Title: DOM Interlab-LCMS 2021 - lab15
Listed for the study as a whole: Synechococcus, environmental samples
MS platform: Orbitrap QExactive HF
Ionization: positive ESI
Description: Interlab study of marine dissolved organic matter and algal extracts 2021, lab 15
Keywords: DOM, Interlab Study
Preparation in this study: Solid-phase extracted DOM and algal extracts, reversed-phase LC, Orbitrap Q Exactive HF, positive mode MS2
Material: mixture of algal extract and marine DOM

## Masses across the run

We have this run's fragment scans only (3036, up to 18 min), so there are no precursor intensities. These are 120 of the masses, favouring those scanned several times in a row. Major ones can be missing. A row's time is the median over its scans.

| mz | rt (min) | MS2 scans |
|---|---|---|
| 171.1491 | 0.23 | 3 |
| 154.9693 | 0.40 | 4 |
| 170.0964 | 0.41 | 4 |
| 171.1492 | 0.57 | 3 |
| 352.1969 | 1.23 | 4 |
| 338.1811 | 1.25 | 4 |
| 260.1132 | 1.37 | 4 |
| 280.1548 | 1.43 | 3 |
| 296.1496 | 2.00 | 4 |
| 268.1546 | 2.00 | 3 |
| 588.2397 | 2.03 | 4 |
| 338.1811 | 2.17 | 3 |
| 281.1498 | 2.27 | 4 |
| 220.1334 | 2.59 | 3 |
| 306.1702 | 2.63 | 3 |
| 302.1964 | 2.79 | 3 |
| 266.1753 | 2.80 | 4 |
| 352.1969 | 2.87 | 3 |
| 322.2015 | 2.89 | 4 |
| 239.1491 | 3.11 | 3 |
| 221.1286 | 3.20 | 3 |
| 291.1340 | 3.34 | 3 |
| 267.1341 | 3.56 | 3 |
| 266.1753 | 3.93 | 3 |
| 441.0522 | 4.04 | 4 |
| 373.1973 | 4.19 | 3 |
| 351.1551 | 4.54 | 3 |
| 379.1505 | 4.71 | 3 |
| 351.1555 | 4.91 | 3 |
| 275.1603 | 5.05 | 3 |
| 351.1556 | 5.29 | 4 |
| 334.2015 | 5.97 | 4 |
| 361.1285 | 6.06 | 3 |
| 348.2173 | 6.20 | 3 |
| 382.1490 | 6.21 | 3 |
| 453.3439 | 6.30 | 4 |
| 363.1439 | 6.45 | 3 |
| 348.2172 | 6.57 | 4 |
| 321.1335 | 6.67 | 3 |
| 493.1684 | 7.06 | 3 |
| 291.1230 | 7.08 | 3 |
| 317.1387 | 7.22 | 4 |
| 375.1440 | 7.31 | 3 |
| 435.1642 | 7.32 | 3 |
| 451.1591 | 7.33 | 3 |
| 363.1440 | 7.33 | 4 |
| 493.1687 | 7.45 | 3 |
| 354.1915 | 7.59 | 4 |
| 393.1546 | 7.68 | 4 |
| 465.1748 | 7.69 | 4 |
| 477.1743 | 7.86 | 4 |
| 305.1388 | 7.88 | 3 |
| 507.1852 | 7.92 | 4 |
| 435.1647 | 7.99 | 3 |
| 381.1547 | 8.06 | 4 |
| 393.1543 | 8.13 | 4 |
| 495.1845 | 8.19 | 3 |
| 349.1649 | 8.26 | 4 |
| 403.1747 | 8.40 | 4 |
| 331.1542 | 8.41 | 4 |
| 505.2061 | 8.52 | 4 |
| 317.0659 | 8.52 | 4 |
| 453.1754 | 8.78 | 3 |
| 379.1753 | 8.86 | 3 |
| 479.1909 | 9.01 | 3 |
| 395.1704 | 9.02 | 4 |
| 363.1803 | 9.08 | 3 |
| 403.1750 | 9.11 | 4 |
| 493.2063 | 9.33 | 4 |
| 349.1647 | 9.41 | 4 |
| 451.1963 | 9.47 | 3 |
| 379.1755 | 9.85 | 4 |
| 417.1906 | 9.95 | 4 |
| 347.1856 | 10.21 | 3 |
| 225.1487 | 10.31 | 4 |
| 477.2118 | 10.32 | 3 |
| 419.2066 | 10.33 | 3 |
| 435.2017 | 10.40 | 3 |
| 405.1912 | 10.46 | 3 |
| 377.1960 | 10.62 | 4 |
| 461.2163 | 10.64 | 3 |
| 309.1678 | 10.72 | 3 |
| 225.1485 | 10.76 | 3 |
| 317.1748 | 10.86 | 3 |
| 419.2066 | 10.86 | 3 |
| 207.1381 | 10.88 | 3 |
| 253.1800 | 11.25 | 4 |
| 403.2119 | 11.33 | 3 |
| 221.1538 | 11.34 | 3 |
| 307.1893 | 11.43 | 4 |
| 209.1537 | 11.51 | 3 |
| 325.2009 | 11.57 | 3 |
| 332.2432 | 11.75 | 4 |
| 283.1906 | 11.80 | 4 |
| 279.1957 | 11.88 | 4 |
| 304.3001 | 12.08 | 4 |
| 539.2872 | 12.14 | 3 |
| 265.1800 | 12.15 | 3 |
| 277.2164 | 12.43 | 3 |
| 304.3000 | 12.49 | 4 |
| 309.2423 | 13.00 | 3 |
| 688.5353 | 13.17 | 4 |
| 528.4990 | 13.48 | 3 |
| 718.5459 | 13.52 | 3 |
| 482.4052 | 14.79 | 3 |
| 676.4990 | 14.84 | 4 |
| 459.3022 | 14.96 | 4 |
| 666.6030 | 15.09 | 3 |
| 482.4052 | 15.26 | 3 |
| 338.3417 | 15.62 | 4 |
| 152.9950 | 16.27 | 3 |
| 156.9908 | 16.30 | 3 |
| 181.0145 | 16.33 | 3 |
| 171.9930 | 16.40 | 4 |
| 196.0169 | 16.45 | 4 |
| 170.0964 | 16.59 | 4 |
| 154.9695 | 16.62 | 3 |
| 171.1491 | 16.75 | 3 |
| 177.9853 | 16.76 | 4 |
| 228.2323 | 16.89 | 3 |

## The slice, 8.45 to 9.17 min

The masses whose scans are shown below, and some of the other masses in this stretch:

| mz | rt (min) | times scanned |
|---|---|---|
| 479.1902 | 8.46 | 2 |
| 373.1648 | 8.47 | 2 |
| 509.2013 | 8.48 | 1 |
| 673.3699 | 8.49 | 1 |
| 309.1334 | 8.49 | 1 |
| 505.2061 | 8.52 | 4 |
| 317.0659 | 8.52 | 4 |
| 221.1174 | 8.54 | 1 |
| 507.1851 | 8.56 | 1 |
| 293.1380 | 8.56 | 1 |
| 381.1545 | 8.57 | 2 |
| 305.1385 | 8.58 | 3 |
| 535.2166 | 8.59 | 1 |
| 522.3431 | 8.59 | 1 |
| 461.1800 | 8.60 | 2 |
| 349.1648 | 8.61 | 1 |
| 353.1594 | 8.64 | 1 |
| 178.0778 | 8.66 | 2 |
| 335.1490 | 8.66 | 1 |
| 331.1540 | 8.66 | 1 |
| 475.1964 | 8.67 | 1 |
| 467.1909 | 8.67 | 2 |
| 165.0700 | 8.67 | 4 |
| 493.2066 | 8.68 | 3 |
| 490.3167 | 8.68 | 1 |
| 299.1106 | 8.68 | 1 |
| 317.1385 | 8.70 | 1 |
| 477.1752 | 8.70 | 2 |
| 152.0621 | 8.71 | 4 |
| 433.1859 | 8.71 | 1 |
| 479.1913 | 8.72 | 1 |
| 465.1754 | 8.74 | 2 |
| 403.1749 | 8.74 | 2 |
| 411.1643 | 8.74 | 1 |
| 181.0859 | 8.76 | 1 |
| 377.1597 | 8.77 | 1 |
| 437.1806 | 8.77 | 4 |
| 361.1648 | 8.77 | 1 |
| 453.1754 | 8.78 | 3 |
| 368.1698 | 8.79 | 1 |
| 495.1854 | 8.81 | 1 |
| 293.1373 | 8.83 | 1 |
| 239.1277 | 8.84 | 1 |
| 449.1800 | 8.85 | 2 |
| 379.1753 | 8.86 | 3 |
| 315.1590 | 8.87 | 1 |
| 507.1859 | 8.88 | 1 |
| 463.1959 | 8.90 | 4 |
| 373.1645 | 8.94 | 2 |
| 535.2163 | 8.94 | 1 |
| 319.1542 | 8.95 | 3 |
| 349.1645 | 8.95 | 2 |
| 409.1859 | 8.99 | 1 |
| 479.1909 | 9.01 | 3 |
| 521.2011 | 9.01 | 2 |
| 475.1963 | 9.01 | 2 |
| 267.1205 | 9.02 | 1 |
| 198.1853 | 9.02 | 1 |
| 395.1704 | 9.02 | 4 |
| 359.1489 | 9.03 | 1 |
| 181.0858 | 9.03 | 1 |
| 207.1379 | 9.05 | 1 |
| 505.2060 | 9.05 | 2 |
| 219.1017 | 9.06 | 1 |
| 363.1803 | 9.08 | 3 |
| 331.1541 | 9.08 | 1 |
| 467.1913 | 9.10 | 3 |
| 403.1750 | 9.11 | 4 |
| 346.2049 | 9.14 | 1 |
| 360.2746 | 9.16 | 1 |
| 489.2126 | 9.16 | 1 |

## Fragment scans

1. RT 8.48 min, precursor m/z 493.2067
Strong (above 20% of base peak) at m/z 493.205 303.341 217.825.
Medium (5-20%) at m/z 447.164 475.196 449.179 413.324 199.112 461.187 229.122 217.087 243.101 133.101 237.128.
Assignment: Ion formula probably C25H33O10+. This scan alone may not settle the call.

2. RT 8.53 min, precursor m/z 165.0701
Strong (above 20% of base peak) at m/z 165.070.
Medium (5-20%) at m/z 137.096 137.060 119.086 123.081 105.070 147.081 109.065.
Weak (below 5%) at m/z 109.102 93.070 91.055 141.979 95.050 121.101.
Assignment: Small ions: 91.055 C7H7+. Possible markers: 91.055 (benzyl or tropylium).

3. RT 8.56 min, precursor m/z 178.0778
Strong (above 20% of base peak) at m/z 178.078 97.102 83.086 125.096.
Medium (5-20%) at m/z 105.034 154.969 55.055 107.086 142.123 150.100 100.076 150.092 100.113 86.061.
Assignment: Small ions: 100.113 C6H14N+, 100.076 C5H10NO+.

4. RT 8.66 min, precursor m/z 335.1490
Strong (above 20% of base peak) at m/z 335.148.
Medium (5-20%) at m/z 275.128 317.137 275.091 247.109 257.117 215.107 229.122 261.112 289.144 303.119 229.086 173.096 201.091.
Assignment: The ion is C18H23O6+. Confidence 0.99.
Annotated peaks: 173.096 = C12H13O+; 201.091 = C13H13O2+; 215.107 = C14H15O2+; 229.086 = C14H13O3+; 229.122 = C15H17O2+; 257.117 = C16H17O3+ (C2H6O3 lost); 261.112 = C15H17O4+ (C3H6O2 lost); 275.091 = C15H15O5+ (C3H8O lost); 275.128 = C16H19O4+ (C2H4O2 lost); 289.144 = C17H21O4+ (CH2O2 lost); 335.148 = precursor

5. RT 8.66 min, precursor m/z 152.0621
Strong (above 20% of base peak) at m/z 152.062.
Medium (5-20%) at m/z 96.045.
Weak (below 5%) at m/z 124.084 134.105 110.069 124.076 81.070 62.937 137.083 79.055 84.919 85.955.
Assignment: Unassigned.

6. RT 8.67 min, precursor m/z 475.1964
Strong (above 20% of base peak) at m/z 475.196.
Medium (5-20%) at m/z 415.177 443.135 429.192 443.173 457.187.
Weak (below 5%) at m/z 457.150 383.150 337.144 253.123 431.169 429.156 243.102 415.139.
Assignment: The ion is C25H31O9+. Confidence 0.96.
Annotated peaks: 243.102 = C15H15O3+; 253.123 = C17H17O2+; 337.144 = C21H21O4+; 383.150 = C22H23O6+ (C3H8O3 lost); 415.139 = C22H23O8+ (C3H8O lost); 415.177 = C23H27O7+ (C2H4O2 lost); 429.156 = C23H25O8+ (C2H6O lost); 429.192 = C24H29O7+ (CH2O2 lost); 457.187 = C25H29O8+ (H2O lost); 475.196 = precursor

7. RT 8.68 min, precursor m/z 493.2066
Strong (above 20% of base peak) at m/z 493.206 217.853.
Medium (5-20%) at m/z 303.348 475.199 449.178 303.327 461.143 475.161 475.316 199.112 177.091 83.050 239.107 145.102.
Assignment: Ion formula probably C25H33O10+. Confidence 0.80.
Annotated peaks: 83.050 = C5H7O+; 145.102 = C11H13+; 177.091 = C11H13O2+; 199.112 = C14H15O+; 239.107 = C16H15O2+; 493.206 = precursor

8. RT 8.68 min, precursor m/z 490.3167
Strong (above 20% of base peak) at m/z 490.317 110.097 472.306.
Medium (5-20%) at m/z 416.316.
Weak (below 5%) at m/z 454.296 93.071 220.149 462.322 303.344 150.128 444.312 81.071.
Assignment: The ion is C28H44NO6+. Confidence 1.00.
Annotated peaks: 93.071 = C7H9+; 110.097 = C7H12N+; 150.128 = C10H16N+; 416.316 = C26H42NO3+ (C2H2O3 lost); 454.296 = C28H40NO4+ (2 H2O lost); 462.322 = C27H44NO5+ (CO lost); 472.306 = C28H42NO5+ (H2O lost); 490.317 = precursor

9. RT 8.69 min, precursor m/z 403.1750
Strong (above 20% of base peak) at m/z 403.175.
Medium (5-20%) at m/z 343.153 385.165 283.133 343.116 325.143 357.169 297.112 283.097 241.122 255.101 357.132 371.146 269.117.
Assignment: Ion C22H27O7+, likely [M+H]+ of C22H26O7; structure open. Confidence 0.88.
Annotated peaks: 241.122 = C16H17O2+; 255.101 = C16H15O3+; 269.117 = C17H17O3+; 283.097 = C17H15O4+; 283.133 = C18H19O3+; 297.112 = C18H17O4+; 385.165 = C22H25O6+ (H2O lost); 403.175 = precursor

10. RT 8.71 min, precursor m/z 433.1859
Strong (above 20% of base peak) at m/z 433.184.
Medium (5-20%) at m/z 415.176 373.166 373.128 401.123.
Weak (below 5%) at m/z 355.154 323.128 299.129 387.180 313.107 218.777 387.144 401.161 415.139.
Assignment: [M+H]+ of C23H28O8; probably Salvinorin A, COC(=O)C1CC(OC(C)=O)C(=O)C2C1(C)CCC1C(=O)OC(c3ccoc3)CC12C or a near isomer. Confidence 0.80.
Possible structures for C23H28O8 [M+H]+ (probability): Salvinorin A, COC(=O)C1CC(OC(C)=O)C(=O)C2C1(C)CCC1C(=O)OC(c3ccoc3)CC12C (0.45); CCC12CCC3C(=O)OC(c4ccoc4)CC3C1C(=O)C(OC(C)=O)CC2C(=O)OC (0.03); not listed (0.52)
Annotated peaks: 299.129 = C18H19O4+; 313.107 = C18H17O5+; 323.128 = C20H19O4+; 355.154 = C21H23O5+ (C2H6O3 lost); 373.128 = C20H21O7+ (C3H8O lost); 373.166 = C21H25O6+ (C2H4O2 lost); 387.144 = C21H23O7+ (C2H6O lost); 387.180 = C22H27O6+ (CH2O2 lost); 401.161 = C22H25O7+ (CH4O lost); 415.176 = C23H27O7+ (H2O lost); 433.184 = precursor

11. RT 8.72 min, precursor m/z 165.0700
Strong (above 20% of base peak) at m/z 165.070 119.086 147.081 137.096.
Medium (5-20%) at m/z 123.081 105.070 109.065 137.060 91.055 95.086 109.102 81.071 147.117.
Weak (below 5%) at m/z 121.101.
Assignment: Small ions: 91.055 C7H7+. Possible markers: 91.055 (benzyl or tropylium).

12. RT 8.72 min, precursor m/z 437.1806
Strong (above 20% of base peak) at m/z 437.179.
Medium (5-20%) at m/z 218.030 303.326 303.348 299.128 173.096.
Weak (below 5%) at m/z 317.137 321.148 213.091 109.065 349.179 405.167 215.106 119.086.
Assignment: Small ions: 119.086 C9H11+, 109.065 C7H9O+.

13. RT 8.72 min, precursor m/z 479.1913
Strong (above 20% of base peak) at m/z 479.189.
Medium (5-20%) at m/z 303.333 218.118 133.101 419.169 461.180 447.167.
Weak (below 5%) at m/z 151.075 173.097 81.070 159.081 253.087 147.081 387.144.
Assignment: Neutral losses: CH4O to 447.167. Small ions: 133.101 C10H13+, 81.070 C6H9+.

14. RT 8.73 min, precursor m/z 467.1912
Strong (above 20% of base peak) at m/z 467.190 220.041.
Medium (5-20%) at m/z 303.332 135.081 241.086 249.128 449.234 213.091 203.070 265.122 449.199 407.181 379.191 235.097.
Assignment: Ion formula probably C23H31O10+. This scan alone may not settle the call. Confidence 0.79.
Annotated peaks: 135.081 = C9H11O+; 203.070 = C12H11O3+; 213.091 = C14H13O2+; 235.097 = C13H15O4+; 241.086 = C15H13O3+; 249.128 = C18H17O+; 467.190 = precursor

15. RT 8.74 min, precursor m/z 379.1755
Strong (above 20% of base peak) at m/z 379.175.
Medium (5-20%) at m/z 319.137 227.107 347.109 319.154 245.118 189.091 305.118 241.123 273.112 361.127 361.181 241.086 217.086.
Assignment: Ion C20H27O7+, likely [M+H]+ of C20H26O7; structure open. Confidence 0.76.
Possible structures for C20H26O7 [M+H]+ (probability): C=C1C(=O)OC2C=C(CO)CCC=C(C=O)C(OC)C(OC(=O)C(C)C)C12 (0.13); not listed (0.87)
Annotated peaks: 189.091 = C12H13O2+; 217.086 = C13H13O3+; 227.107 = C15H15O2+; 241.123 = C16H17O2+; 245.118 = C15H17O3+; 273.112 = C16H17O4+; 319.154 = C18H23O5+ (C2H4O2 lost); 379.175 = precursor

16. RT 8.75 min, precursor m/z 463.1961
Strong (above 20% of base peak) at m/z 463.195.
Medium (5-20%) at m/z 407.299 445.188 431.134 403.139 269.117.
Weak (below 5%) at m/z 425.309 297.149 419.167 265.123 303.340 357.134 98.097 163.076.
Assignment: Ion formula probably C24H31O9+. Confidence 0.79.
Possible structures for C24H30O9 [M+H]+ (probability): COC(=O)C1CC(OC(C)=O)C(=O)C2C1(C)CCC1C(=O)OC(C(O)c3ccco3)CC12C (0.18); COC(=O)C1CC(OC(C)=O)C(=O)C2C1(C)CCC1C(=O)OC(c3ccoc3CO)CC12C (0.08); not listed (0.74)
Annotated peaks: 163.076 = C10H11O2+; 265.123 = C18H17O2+; 269.117 = C17H17O3+; 297.149 = C19H21O3+; 357.134 = C20H21O6+; 403.139 = C21H23O8+ (C3H8O lost); 445.188 = C24H29O8+ (H2O lost); 463.195 = precursor

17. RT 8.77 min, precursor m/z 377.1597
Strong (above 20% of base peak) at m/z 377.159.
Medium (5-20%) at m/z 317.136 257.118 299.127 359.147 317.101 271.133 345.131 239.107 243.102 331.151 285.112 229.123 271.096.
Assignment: The ion is C20H25O7+. Confidence 0.97.
Possible structures for C20H24O7 [M+H]+ (probability): Diosbulbin F, COC(=O)C1CC(O)CC2C1C(=O)CC1C(=O)OC(c3ccoc3)CC12C (0.13); not listed (0.87)
Annotated peaks: 229.123 = C15H17O2+; 239.107 = C16H15O2+; 243.102 = C15H15O3+; 257.118 = C16H17O3+; 271.133 = C17H19O3+; 285.112 = C17H17O4+ (C3H8O3 lost); 377.159 = precursor

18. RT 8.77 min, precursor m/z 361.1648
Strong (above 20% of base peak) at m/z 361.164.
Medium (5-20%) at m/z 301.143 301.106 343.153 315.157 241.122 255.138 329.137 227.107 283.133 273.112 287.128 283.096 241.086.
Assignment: Ion C20H25O6+, likely [M+H]+ of C20H24O6; structure open. Confidence 0.90.
Annotated peaks: 227.107 = C15H15O2+; 241.086 = C15H13O3+; 241.122 = C16H17O2+; 255.138 = C17H19O2+; 273.112 = C16H17O4+ (C4H8O2 lost); 283.096 = C17H15O4+; 283.133 = C18H19O3+ (C2H6O3 lost); 287.128 = C17H19O4+ (C3H6O2 lost); 361.164 = precursor

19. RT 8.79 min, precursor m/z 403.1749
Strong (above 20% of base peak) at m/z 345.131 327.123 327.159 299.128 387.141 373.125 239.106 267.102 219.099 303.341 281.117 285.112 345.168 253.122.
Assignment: Ion formula probably C22H27O7+. Confidence 0.67.
Annotated peaks: 239.106 = C16H15O2+; 253.122 = C17H17O2+; 267.102 = C17H15O3+; 281.117 = C18H17O3+; 285.112 = C17H17O4+; 299.128 = C18H19O4+; 327.123 = C19H19O5+ (C3H8O2 lost); 327.159 = C20H23O4+ (C2H4O3 lost)

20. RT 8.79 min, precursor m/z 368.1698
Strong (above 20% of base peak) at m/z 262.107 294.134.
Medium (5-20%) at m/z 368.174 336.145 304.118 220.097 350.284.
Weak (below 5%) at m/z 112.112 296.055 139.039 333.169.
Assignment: The ion is C18H26NO7+. Confidence 1.00.
Annotated peaks: 220.097 = C12H14NO3+; 262.107 = C14H16NO4+; 294.134 = C15H20NO5+ (C3H6O2 lost); 304.118 = C16H18NO5+; 336.145 = C17H22NO6+ (CH4O lost); 368.174 = precursor

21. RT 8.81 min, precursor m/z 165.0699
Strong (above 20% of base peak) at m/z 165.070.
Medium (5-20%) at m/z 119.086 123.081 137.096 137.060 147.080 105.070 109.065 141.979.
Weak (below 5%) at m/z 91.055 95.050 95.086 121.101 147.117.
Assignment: Small ions: 91.055 C7H7+. Possible markers: 91.055 (benzyl or tropylium).

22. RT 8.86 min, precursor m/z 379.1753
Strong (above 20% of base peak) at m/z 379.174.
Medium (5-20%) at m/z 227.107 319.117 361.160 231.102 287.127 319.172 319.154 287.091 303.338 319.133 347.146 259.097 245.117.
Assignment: Ion C20H27O7+, likely [M+H]+ of C20H26O7; structure open. Confidence 0.82.
Annotated peaks: 227.107 = C15H15O2+; 231.102 = C14H15O3+; 245.117 = C15H17O3+; 259.097 = C15H15O4+; 379.174 = precursor

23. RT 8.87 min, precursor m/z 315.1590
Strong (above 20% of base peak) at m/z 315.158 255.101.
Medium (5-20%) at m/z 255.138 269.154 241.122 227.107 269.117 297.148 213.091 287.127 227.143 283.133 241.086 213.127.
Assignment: The ion is C19H23O4+. Confidence 1.00.
Annotated peaks: 213.091 = C14H13O2+; 213.127 = C15H17O+; 227.107 = C15H15O2+ (C4H8O2 lost); 227.143 = C16H19O+ (C3H4O3 lost); 241.086 = C15H13O3+ (C4H10O lost); 241.122 = C16H17O2+ (C3H6O2 lost); 255.101 = C16H15O3+ (C3H8O lost); 255.138 = C17H19O2+ (C2H4O2 lost); 269.117 = C17H17O3+ (C2H6O lost); 269.154 = C18H21O2+ (CH2O2 lost); 283.133 = C18H19O3+ (CH4O lost); 297.148 = C19H21O3+ (H2O lost); 315.158 = precursor

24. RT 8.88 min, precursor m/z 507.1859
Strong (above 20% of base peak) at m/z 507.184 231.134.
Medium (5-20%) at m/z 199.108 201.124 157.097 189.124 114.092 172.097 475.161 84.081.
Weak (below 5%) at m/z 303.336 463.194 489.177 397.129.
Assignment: Neutral losses: CH4O to 475.161. Small ions: 172.097 C8H14NO3+, 114.092 C6H12NO+, 84.081 C5H10N+. Formula candidates: C25H36BrN2O4+ 0.09.

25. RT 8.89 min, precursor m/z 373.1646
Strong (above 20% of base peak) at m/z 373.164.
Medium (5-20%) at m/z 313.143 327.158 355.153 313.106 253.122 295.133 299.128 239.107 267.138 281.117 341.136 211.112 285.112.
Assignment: Ion formula probably C21H25O6+. Confidence 0.88.
Annotated peaks: 211.112 = C15H15O+; 239.107 = C16H15O2+; 253.122 = C17H17O2+; 267.138 = C18H19O2+; 281.117 = C18H17O3+ (C3H8O3 lost); 295.133 = C19H19O3+ (C2H6O3 lost); 299.128 = C18H19O4+ (C3H6O2 lost); 373.164 = precursor

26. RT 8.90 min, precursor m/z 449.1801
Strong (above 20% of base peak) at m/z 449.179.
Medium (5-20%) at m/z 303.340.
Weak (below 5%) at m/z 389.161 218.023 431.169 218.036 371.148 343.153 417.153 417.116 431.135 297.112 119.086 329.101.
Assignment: Neutral losses: H2O to 431.169, C2H4O2 to 389.161. Small ions: 119.086 C9H11+.

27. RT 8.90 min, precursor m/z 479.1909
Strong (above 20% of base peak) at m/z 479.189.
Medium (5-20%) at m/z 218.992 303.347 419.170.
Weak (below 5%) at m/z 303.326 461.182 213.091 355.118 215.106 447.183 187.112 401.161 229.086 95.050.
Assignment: Neutral losses: H2O to 461.182, C2H4O2 to 419.170. Small ions: 95.050 C6H7O+.

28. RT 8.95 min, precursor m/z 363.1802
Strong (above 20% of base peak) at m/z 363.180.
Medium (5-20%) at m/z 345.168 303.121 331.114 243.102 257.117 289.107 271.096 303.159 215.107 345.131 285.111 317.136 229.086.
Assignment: Ion C20H27O6+, likely [M+H]+ of C20H26O6; structure open. Confidence 0.84.
Annotated peaks: 215.107 = C14H15O2+; 229.086 = C14H13O3+; 243.102 = C15H15O3+; 257.117 = C16H17O3+; 303.159 = C18H23O4+ (C2H4O2 lost); 363.180 = precursor

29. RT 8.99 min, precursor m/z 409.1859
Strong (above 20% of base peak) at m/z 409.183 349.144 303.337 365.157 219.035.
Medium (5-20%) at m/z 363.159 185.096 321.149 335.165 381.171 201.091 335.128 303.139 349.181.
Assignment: Ion formula probably C21H29O8+. This scan alone may not settle the call.

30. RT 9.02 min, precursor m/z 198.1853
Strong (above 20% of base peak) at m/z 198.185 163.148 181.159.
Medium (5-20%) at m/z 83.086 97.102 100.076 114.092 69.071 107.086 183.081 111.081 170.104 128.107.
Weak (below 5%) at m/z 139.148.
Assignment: The ion is C12H24NO+. Confidence 1.00.
Annotated peaks: 69.071 = C5H9+; 83.086 = C6H11+; 97.102 = C7H13+; 100.076 = C5H10NO+ (C7H14 lost); 107.086 = C8H11+; 111.081 = C7H11O+ (C5H13N lost); 114.092 = C6H12NO+ (C6H12 lost); 128.107 = C7H14NO+ (C5H10 lost); 139.148 = C10H19+ (C2H5NO lost); 163.148 = C12H19+ (H2O + NH3 lost); 181.159 = C12H21O+ (NH3 lost); 198.185 = precursor

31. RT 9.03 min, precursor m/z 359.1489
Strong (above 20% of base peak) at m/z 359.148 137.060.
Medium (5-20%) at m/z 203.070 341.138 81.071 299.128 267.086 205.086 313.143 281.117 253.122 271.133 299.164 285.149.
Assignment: The ion is C20H23O6+. Confidence 1.00.
Annotated peaks: 81.071 = C6H9+; 137.060 = C8H9O2+; 203.070 = C12H11O3+; 205.086 = C12H13O3+; 253.122 = C17H17O2+; 267.086 = C13H15O6+ (C7H8 lost); 271.133 = C17H19O3+ (C3H4O3 lost); 281.117 = C18H17O3+ (C2H6O3 lost); 285.149 = C18H21O3+ (C2H2O3 lost); 299.128 = C18H19O4+ (C2H4O2 lost); 313.143 = C19H21O4+ (CH2O2 lost); 341.138 = C20H21O5+ (H2O lost); 359.148 = precursor

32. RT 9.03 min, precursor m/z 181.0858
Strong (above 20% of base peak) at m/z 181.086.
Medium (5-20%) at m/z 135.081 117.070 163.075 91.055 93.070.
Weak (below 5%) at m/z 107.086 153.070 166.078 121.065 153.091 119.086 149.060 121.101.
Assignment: The ion is C10H13O3+. Confidence 1.00.
Annotated peaks: 91.055 = C7H7+ (C3H6O3 lost); 93.070 = C7H9+ (C3H4O3 lost); 107.086 = C8H11+ (C2H2O3 lost); 117.070 = C9H9+ (CH2O2 + H2O lost); 119.086 = C9H11+ (CH2O3 lost); 121.065 = C8H9O+ (C2H4O2 lost); 135.081 = C9H11O+ (CH2O2 lost); 149.060 = C9H9O2+ (CH4O lost); 153.091 = C9H13O2+ (CO lost); 163.075 = C10H11O2+ (H2O lost); 181.086 = precursor

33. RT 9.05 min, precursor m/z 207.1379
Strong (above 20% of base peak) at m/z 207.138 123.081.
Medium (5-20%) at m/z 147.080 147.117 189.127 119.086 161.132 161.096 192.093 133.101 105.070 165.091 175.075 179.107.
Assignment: The ion is C13H19O2+. Confidence 1.00.
Annotated peaks: 105.070 = C8H9+; 119.086 = C9H11+ (C4H8O2 lost); 123.081 = C8H11O+ (C5H8O lost); 133.101 = C10H13+ (C3H6O2 lost); 147.080 = C10H11O+ (C3H8O lost); 147.117 = C11H15+ (C2H4O2 lost); 161.096 = C11H13O+ (C2H6O lost); 161.132 = C12H17+ (CH2O2 lost); 165.091 = C10H13O2+ (C3H6 lost); 179.107 = C11H15O2+ (C2H4 lost); 189.127 = C13H17O+ (H2O lost); 207.138 = precursor

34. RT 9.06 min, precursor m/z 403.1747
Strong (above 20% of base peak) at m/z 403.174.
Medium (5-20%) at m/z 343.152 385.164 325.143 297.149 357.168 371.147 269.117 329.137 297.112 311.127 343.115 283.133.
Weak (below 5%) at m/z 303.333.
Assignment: Ion C22H27O7+, likely [M+H]+ of C22H26O7; structure open. This scan alone may not settle the call. Confidence 0.74.
Annotated peaks: 269.117 = C17H17O3+; 283.133 = C18H19O3+; 297.149 = C19H21O3+; 403.174 = precursor

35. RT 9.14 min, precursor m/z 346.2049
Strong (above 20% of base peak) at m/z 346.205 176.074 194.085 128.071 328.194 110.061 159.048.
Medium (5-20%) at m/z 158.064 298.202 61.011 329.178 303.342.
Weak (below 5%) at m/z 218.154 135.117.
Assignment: Ion formula probably C17H32NO4S+. Confidence 0.87.
Annotated peaks: 61.011 = C2H5S+; 110.061 = C6H8NO+; 128.071 = C6H10NO2+; 135.117 = C10H15+; 158.064 = C7H12NOS+; 159.048 = C7H11O2S+; 176.074 = C7H14NO2S+; 194.085 = C7H16NO3S+; 218.154 = C14H20NO+; 298.202 = C16H28NO4+ (CH4S lost); 328.194 = C17H30NO3S+ (H2O lost); 329.178 = C17H29O4S+ (NH3 lost); 346.205 = precursor

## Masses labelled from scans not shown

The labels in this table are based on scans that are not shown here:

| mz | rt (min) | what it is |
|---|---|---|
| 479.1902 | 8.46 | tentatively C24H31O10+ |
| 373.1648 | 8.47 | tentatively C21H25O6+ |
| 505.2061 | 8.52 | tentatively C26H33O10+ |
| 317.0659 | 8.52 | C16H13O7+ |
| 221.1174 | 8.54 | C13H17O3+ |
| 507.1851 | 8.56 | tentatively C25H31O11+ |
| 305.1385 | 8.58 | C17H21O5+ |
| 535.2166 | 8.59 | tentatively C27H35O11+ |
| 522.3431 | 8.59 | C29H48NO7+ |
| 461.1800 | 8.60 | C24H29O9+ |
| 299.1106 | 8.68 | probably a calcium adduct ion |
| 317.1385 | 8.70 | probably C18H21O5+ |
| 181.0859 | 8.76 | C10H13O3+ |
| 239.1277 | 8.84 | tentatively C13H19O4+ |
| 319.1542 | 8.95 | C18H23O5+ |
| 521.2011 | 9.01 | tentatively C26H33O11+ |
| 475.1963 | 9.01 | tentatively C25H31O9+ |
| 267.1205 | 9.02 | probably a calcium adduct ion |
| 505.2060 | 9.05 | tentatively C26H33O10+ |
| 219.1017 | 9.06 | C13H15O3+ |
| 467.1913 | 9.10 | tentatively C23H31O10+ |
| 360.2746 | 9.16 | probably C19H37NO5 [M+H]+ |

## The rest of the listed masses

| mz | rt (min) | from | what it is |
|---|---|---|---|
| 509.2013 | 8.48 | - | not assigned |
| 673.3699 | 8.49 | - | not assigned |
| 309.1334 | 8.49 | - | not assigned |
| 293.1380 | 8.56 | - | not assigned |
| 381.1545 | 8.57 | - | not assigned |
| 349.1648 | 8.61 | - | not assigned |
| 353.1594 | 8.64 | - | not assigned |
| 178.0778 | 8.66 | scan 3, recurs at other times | not assigned (perhaps background, or a peak's tail) |
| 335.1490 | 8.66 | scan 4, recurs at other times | C18H23O6+ (perhaps background, or a peak's tail) |
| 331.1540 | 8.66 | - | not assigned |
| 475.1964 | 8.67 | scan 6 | C25H31O9+ |
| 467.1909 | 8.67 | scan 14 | tentatively C23H31O10+ |
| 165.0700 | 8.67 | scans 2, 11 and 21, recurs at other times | not assigned (perhaps background, or a peak's tail) |
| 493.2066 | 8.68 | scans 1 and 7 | tentatively C25H33O10+ |
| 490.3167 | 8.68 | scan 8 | C28H44NO6+ |
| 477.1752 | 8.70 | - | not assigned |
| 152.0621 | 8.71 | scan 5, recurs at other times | not assigned (perhaps background, or a peak's tail) |
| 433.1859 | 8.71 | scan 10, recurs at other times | likely Salvinorin A or an isomer, C23H28O8 [M+H]+ (perhaps background, or a peak's tail) |
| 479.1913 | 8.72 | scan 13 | not assigned |
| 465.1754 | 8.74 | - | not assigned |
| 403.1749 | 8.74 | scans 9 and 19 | probably C22H26O7 [M+H]+ |
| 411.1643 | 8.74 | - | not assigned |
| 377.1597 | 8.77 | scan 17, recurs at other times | C20H25O7+ (perhaps background, or a peak's tail) |
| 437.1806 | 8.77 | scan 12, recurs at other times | not assigned (perhaps background, or a peak's tail) |
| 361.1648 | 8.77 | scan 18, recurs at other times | probably C20H24O6 [M+H]+ (perhaps background, or a peak's tail) |
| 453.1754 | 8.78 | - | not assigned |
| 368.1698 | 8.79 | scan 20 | C18H26NO7+ |
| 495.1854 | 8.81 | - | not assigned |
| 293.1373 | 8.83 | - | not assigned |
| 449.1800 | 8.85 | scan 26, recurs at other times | not assigned (perhaps background, or a peak's tail) |
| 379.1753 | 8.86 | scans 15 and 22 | probably C20H26O7 [M+H]+ |
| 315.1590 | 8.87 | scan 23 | C19H23O4+ |
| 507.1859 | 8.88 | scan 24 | not assigned |
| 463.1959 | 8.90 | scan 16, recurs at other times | tentatively C24H31O9+ (perhaps background, or a peak's tail) |
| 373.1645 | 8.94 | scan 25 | tentatively C21H25O6+ |
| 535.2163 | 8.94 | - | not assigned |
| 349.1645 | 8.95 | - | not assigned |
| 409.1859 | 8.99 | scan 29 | tentatively C21H29O8+ |
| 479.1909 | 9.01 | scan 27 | not assigned |
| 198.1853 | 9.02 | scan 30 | C12H24NO+ |
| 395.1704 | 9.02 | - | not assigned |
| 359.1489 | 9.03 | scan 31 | C20H23O6+ |
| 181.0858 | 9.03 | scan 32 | C10H13O3+ |
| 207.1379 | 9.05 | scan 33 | C13H19O2+ |
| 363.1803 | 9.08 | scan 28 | probably C20H26O6 [M+H]+ |
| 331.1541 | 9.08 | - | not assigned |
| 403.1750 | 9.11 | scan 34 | probably C22H26O7 [M+H]+ |
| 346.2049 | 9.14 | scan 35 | tentatively C17H32NO4S+ |
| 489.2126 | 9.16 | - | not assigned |